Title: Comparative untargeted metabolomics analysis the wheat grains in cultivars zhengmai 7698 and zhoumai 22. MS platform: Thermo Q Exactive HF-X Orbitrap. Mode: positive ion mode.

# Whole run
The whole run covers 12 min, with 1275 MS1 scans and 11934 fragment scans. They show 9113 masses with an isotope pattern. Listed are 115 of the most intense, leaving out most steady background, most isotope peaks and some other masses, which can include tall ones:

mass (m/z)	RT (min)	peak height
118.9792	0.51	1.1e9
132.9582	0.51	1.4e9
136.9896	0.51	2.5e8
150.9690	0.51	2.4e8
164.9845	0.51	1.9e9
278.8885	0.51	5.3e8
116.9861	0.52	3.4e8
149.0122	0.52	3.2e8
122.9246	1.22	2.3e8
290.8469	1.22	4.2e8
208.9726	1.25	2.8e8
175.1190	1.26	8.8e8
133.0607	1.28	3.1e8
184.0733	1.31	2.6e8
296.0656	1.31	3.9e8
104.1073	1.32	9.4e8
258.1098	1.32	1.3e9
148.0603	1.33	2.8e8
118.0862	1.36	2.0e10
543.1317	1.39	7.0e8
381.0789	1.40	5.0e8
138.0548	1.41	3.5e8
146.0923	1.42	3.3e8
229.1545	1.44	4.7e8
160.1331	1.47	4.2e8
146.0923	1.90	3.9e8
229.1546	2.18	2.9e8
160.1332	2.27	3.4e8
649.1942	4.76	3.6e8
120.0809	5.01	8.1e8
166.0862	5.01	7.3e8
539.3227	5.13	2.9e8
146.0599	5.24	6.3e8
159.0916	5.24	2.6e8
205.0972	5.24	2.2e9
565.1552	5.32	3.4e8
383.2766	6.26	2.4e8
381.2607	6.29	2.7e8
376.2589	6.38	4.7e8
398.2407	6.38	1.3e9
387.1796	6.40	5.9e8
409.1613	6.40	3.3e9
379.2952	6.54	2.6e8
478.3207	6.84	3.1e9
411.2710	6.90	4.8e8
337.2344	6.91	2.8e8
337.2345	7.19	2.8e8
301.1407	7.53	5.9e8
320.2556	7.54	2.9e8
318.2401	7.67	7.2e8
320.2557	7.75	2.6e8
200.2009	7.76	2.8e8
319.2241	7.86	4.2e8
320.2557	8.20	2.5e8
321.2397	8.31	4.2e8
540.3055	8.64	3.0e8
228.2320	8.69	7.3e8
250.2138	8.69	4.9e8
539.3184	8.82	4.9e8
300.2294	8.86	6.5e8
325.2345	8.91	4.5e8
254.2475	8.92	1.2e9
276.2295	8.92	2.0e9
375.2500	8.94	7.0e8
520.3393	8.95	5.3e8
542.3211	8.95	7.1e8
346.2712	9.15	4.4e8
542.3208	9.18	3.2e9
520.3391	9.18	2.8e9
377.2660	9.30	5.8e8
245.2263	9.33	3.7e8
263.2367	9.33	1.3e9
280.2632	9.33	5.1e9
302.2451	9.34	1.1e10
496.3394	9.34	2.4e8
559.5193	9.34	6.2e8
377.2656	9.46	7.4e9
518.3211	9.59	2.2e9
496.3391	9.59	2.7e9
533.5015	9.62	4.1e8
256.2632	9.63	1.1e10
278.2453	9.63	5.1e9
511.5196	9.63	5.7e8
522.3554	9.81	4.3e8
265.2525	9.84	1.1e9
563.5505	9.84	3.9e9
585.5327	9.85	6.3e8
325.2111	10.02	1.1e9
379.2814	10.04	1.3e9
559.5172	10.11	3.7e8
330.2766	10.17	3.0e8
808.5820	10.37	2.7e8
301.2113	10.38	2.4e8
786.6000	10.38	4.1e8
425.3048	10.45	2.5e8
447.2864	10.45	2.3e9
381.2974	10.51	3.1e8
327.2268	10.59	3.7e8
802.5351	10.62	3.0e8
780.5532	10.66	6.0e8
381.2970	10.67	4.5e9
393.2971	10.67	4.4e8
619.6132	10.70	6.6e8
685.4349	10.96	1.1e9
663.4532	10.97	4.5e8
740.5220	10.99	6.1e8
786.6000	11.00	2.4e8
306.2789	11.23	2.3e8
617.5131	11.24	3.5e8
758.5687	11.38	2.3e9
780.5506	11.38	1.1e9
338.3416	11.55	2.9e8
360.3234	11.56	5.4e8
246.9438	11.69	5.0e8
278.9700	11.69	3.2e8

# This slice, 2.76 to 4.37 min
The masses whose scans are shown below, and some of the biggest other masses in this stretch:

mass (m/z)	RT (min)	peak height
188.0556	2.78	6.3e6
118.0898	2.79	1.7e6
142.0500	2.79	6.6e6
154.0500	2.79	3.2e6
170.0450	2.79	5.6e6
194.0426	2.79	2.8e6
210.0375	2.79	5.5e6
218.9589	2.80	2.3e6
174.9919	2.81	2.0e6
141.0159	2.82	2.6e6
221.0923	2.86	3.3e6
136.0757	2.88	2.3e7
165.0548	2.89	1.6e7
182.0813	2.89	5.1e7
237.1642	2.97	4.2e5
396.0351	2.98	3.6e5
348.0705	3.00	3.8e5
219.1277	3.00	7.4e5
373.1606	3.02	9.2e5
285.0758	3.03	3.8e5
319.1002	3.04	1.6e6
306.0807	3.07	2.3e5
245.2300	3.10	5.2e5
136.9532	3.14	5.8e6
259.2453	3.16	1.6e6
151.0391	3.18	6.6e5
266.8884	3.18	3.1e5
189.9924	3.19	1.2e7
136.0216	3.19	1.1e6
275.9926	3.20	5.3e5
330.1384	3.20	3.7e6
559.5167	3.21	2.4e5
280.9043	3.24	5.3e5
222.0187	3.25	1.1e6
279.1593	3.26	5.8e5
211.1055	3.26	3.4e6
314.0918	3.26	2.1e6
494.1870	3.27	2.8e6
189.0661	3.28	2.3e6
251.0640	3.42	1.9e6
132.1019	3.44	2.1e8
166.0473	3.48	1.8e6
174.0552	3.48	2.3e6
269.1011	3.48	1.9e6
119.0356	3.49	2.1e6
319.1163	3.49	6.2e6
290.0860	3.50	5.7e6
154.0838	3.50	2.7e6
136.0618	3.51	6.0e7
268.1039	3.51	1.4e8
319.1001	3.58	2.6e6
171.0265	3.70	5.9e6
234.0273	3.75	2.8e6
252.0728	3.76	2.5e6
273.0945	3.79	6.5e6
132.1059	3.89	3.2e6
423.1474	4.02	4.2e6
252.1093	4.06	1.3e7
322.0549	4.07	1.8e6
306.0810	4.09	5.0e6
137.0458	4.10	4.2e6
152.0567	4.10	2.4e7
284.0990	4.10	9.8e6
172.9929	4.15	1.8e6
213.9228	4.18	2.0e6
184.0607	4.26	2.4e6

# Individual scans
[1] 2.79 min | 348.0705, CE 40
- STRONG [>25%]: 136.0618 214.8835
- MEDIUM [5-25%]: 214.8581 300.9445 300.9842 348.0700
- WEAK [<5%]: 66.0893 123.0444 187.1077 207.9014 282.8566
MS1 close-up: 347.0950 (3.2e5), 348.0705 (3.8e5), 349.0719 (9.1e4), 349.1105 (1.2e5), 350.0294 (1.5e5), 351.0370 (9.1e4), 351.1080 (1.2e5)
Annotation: Ion C10H15N5O7P+, likely [M+H]+ of C10H14N5O7P; structure open. (p = 0.74)

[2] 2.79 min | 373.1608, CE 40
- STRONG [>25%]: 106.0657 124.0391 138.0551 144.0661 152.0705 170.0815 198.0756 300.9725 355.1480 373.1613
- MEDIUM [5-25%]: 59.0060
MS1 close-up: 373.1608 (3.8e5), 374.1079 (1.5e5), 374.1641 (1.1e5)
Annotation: Mass differences fit C8H13NO5 to 170.0815. Composition C16H25N2O8+; not identified further. (p = 0.96)

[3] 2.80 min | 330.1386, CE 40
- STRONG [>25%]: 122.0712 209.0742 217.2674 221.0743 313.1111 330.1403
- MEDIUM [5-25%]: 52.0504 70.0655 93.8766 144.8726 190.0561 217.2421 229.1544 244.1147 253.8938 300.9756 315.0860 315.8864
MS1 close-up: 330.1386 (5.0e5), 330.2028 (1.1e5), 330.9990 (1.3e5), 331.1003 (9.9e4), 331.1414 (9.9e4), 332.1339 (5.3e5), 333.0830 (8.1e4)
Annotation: Fragments with one fitting formula: 122.0712 C6H8N3+, 70.0655 C4H8N+. Ranked ion formulas (unconfirmed): C16H20N5OS+ 0.16. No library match.

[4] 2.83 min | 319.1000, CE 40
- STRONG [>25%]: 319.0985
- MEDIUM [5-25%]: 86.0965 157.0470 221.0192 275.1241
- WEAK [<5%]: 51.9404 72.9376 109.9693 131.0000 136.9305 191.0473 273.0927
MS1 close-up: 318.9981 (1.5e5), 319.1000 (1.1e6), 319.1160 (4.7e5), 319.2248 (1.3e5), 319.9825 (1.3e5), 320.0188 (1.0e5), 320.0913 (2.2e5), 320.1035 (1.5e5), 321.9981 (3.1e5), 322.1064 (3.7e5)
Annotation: Mass differences fit C6H10O5 to 157.0470. Fragments with one fitting formula: 86.0965 C5H12N+. Commonly read as 86.0965 (leucine or isoleucine immonium), though other structures fit. Formula: undetermined. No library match.

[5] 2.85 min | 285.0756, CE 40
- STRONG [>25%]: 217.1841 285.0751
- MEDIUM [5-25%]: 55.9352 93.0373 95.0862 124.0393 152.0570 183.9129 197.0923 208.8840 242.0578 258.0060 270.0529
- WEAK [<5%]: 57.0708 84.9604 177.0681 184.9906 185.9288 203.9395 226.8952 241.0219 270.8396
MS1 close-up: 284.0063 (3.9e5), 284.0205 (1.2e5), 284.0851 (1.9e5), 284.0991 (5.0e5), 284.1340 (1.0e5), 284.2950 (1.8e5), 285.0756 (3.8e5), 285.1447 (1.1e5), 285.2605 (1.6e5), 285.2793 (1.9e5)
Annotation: Composition C16H13O5+; not identified further. A better scan would help confirm this. The spectrum may be mixed.

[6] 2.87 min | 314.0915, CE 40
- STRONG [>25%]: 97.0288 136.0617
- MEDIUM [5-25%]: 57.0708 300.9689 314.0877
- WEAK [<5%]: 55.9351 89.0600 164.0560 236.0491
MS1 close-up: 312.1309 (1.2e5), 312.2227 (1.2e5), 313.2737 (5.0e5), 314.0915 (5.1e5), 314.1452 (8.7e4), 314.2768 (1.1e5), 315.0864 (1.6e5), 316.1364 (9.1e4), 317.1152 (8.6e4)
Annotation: [M+H]+ of C11H15N5O4S, probably 5'-Deoxy-5'-(methylsulfinyl)adenosine, C[S+]([O-])CC1OC(n2cnc3c(N)ncnc32)C(O)C1O. (p = 0.71). Class: 5'-deoxyribonucleosides.
Ranked candidates for C11H15N5O4S [M+H]+:
  5'-Deoxy-5'-(methylsulfinyl)adenosine, C[S+]([O-])CC1OC(n2cnc3c(N)ncnc32)C(O)C1O: 0.71
  something else: 0.29

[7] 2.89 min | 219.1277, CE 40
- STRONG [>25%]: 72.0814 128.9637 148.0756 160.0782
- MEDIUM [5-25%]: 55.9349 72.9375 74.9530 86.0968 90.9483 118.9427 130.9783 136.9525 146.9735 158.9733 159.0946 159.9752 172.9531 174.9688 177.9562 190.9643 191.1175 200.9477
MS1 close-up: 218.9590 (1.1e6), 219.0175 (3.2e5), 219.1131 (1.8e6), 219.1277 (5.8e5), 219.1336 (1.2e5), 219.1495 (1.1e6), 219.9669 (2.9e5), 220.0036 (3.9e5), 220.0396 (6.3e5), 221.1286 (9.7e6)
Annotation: Tentative composition C8H19N4OS+. The call may need more than this one scan. The spectrum may be mixed.

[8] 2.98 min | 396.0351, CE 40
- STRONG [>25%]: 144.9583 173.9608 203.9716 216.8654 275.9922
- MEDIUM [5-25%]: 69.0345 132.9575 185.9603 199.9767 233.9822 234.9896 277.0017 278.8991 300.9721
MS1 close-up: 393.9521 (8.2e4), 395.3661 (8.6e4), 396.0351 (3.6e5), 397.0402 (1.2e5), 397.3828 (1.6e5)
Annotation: Reads as inorganic or metal-containing ion. (p = 0.80)

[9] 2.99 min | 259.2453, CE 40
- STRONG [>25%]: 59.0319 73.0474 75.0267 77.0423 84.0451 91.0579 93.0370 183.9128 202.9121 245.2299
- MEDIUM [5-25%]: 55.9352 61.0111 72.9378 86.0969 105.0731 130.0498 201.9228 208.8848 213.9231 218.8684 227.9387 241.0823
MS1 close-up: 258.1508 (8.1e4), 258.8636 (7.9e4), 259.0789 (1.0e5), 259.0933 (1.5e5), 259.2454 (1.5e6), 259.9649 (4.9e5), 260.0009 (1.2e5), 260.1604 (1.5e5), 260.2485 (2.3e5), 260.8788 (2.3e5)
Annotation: Formula: undetermined. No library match.

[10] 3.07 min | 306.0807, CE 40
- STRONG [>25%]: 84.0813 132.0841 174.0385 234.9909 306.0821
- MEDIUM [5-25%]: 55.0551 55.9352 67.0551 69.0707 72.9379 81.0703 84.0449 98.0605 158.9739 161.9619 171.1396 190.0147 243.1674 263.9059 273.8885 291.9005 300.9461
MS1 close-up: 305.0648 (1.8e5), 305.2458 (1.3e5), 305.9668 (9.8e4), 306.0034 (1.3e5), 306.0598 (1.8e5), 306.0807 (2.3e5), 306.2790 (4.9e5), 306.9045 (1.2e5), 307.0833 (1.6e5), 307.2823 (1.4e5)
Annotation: Mass differences fit C5H8O4 to 174.0385. Fragments with one fitting formula: 98.0605 C5H8NO+, 84.0813 C5H10N+, 84.0449 C4H6NO+, 81.0703 C6H9+, 69.0707 C5H9+. Commonly read as 84.0813 (lysine or pipecolate immonium), though other structures fit. Formula: undetermined. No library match. The spectrum may be mixed.

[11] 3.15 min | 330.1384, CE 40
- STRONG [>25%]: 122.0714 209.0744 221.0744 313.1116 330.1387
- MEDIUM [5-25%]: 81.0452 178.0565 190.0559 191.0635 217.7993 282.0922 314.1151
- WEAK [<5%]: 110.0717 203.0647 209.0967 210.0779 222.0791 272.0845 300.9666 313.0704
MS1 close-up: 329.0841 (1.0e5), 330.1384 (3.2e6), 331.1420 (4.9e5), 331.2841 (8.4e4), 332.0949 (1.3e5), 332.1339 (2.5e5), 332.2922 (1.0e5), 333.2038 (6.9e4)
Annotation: Ion C16H20N5OS+; neutral C16H19N5OS, RDBE 10; structure open.

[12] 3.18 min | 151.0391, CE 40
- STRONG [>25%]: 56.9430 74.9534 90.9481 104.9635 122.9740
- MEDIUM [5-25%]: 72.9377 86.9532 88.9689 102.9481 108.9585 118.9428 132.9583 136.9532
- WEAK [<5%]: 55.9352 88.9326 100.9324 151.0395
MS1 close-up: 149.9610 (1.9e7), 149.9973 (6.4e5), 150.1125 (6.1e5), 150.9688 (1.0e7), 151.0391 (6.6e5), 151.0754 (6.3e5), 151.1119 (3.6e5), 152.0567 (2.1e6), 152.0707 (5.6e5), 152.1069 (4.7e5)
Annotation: Reads as inorganic or metal-containing ion. (p = 0.80) The spectrum may be mixed.

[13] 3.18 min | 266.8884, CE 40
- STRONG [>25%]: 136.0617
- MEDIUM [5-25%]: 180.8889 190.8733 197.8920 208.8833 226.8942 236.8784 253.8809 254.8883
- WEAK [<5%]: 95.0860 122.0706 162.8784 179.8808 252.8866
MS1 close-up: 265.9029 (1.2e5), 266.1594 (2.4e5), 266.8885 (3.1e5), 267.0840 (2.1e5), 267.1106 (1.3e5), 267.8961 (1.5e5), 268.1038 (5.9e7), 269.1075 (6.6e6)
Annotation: Reads as inorganic or metal-containing ion. (p = 0.80) The spectrum may be mixed.

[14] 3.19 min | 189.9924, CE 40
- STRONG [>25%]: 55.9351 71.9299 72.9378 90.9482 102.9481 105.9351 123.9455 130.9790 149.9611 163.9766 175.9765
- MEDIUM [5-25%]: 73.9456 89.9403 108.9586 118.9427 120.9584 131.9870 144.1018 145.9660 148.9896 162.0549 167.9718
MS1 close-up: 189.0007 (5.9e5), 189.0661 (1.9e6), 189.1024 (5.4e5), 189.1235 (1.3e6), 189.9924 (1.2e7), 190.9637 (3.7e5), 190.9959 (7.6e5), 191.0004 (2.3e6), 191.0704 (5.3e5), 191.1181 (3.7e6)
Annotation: Reads as inorganic or metal-containing ion. (p = 0.80)

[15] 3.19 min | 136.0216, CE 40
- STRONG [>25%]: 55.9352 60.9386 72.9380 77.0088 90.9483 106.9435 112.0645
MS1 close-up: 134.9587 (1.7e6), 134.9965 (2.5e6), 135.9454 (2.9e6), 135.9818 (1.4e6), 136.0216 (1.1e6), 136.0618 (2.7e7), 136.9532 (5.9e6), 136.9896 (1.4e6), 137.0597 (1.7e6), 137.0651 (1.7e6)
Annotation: Reads as inorganic or metal-containing ion. (p = 0.80) The spectrum may be mixed.

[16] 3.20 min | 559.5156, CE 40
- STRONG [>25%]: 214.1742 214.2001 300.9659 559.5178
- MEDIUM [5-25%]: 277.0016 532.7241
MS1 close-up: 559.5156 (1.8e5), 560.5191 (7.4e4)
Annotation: Composition C34H68N2NaO2+; not identified further. This ion alone may not settle the call. Much of the strong signal is not assigned to this ion.

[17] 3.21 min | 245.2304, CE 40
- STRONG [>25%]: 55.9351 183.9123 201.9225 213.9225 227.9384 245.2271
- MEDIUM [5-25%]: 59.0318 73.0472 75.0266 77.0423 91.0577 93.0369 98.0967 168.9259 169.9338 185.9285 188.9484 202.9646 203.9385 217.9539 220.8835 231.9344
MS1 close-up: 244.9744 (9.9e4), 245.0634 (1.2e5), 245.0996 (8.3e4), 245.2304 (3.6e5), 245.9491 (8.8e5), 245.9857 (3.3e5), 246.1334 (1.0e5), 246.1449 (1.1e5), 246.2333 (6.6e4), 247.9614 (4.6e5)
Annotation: Formula: undetermined. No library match. The spectrum may be mixed.

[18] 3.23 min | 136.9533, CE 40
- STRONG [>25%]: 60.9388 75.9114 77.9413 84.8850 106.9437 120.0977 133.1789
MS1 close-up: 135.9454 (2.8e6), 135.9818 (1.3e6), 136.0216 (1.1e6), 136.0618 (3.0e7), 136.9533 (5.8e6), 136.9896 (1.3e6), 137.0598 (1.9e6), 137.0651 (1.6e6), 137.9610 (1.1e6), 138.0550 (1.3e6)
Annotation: Reads as inorganic or metal-containing ion. (p = 0.65) The spectrum may be mixed.

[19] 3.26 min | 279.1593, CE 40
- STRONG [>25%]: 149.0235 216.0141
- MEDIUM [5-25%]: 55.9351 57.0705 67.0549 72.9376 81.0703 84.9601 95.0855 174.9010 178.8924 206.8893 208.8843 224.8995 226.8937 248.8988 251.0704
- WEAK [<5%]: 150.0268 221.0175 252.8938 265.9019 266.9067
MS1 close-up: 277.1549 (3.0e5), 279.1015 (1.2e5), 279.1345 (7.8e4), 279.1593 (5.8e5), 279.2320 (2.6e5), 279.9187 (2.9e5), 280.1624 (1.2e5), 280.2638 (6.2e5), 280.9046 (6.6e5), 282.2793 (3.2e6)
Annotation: [M+H]+ of C16H22O4; a weak lead is Dibutyl phthalate, CCCCOC(=O)c1ccccc1C(=O)OCCCC or something close to it. (p = 0.58) Class: Benzene and substituted derivatives.

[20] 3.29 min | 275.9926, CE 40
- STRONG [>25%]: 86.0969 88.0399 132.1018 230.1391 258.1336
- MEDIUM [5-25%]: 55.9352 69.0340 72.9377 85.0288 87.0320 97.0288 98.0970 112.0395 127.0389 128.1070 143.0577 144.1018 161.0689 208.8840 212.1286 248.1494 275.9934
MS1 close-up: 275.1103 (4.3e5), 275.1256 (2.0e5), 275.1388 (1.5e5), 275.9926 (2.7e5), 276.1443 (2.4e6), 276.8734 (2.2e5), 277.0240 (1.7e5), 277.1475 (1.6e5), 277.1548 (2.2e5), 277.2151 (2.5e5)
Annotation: Reads as inorganic or metal-containing ion. A better scan would help confirm this. (p = 0.78) The spectrum may be mixed.

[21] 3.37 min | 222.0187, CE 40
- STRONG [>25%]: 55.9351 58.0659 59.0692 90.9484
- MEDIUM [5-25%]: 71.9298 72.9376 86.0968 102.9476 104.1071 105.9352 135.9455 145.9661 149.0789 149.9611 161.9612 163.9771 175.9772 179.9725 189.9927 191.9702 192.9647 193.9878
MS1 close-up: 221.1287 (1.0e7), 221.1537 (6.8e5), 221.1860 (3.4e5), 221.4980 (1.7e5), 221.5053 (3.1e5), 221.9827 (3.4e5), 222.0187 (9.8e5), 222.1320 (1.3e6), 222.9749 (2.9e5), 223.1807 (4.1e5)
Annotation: Reads as inorganic or metal-containing ion. (p = 0.80) The spectrum may be mixed.

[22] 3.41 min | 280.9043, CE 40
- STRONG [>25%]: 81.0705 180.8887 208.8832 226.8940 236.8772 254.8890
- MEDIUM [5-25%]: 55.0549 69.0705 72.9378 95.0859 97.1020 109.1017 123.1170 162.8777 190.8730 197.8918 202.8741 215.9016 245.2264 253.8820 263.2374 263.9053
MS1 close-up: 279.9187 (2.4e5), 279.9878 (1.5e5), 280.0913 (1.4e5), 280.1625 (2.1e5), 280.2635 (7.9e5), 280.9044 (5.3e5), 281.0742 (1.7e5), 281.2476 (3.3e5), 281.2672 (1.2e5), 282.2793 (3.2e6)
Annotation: Reads as inorganic or metal-containing ion. (p = 0.80) The spectrum may be mixed.

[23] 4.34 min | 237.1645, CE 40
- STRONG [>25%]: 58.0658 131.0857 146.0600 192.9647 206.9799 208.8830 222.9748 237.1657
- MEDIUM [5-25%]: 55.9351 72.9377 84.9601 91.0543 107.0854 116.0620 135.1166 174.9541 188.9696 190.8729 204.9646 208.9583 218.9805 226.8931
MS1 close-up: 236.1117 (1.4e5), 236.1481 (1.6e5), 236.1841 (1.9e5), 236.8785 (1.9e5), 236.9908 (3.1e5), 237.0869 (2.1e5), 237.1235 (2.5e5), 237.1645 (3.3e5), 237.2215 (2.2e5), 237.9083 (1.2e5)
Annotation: Fragments with one fitting formula: 131.0857 C10H11+, 107.0854 C8H11+, 91.0543 C7H7+, 58.0658 C3H8N+. Commonly read as 91.0543 (benzyl or tropylium), though other structures fit. Formula: undetermined. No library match. The spectrum may be mixed.

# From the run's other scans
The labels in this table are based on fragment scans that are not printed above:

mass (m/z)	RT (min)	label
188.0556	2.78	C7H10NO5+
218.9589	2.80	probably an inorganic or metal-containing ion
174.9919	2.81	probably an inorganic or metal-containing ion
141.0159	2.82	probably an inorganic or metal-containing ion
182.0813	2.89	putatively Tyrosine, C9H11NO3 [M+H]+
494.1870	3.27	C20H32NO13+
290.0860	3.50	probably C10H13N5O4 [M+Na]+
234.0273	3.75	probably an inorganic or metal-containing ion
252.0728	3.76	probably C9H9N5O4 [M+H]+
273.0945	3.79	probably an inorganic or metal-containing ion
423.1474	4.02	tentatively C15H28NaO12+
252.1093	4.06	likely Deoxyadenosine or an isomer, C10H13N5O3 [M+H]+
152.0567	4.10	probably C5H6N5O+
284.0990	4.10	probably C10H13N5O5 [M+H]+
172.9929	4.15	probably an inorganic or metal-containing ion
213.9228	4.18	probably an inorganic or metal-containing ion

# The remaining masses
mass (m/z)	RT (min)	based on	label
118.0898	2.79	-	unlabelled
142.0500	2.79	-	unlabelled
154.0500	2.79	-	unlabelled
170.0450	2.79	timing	probably [M+H-H2O]+ of the molecule that gives 188.0556 (C7H9NO5)
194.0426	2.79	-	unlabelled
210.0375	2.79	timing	probably [M+Na]+ of the molecule that gives 188.0556 (C7H9NO5)
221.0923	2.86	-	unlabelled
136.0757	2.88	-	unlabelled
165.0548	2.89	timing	probably [M+H-NH3]+ of the molecule that gives 182.0813 (putatively Tyrosine)
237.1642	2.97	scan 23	unlabelled
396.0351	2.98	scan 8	probably an inorganic or metal-containing ion
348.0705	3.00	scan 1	probably C10H14N5O7P [M+H]+
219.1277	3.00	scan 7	tentatively C8H19N4OS+ (the spectrum may be mixed)
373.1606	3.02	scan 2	C16H25N2O8+
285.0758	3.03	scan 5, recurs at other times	probably C16H13O5+ (the spectrum may be mixed) (perhaps background, or a peak's tail)
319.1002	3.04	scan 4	unlabelled
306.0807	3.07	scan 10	unlabelled
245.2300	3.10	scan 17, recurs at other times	unlabelled (perhaps background, or a peak's tail)
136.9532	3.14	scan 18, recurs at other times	probably an inorganic or metal-containing ion (perhaps background, or a peak's tail)
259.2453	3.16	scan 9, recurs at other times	unlabelled (perhaps background, or a peak's tail)
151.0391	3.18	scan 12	probably an inorganic or metal-containing ion
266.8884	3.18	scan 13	probably an inorganic or metal-containing ion
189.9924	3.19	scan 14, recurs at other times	probably an inorganic or metal-containing ion (perhaps background, or a peak's tail)
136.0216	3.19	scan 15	probably an inorganic or metal-containing ion
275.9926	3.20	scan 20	probably an inorganic or metal-containing ion
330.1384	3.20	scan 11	C16H20N5OS+
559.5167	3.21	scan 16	probably C34H68N2NaO2+ (the spectrum may be mixed)
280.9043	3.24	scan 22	probably an inorganic or metal-containing ion
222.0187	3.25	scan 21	probably an inorganic or metal-containing ion
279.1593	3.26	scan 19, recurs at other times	tentatively Dibutyl phthalate or an isomer, C16H22O4 [M+H]+, usually a lab contaminant (perhaps background, or a peak's tail)
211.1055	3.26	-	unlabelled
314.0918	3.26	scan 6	likely 5'-Deoxy-5'-(methylsulfinyl)adenosine, C11H15N5O4S [M+H]+
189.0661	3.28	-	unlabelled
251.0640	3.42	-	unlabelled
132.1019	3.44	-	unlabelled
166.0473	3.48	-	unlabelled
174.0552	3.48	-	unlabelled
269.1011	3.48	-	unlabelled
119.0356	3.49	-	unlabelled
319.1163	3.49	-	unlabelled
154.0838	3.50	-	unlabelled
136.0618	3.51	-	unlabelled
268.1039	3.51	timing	probably [M+H]+ of the molecule that gives 290.0860 (C10H13N5O4)
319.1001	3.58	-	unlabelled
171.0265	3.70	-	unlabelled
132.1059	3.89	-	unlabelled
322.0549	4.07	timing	probably [M+K]+ of the molecule that gives 284.0990 (C10H13N5O5)
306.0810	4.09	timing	probably [M+Na]+ of the molecule that gives 284.0990 (C10H13N5O5)
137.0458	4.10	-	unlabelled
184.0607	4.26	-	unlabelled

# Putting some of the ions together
- At 2.78 min, 3 masses probably come from one molecule, C7H9NO5: 188.0556 [M+H]+, 210.0375 [M+Na]+ and 170.0450 [M+H-H2O]+.
- At 2.89 min, 2 masses probably come from one molecule, putatively Tyrosine (C9H11NO3): 182.0813 [M+H]+ and 165.0548 [M+H-NH3]+.
- At 3.50 min, 2 masses probably come from one molecule, C10H13N5O4: 290.0860 [M+Na]+ and 268.1039 [M+H]+.
- At 4.10 min, 3 masses probably come from one molecule, C10H13N5O5: 284.0990 [M+H]+, 306.0810 [M+Na]+ and 322.0549 [M+K]+.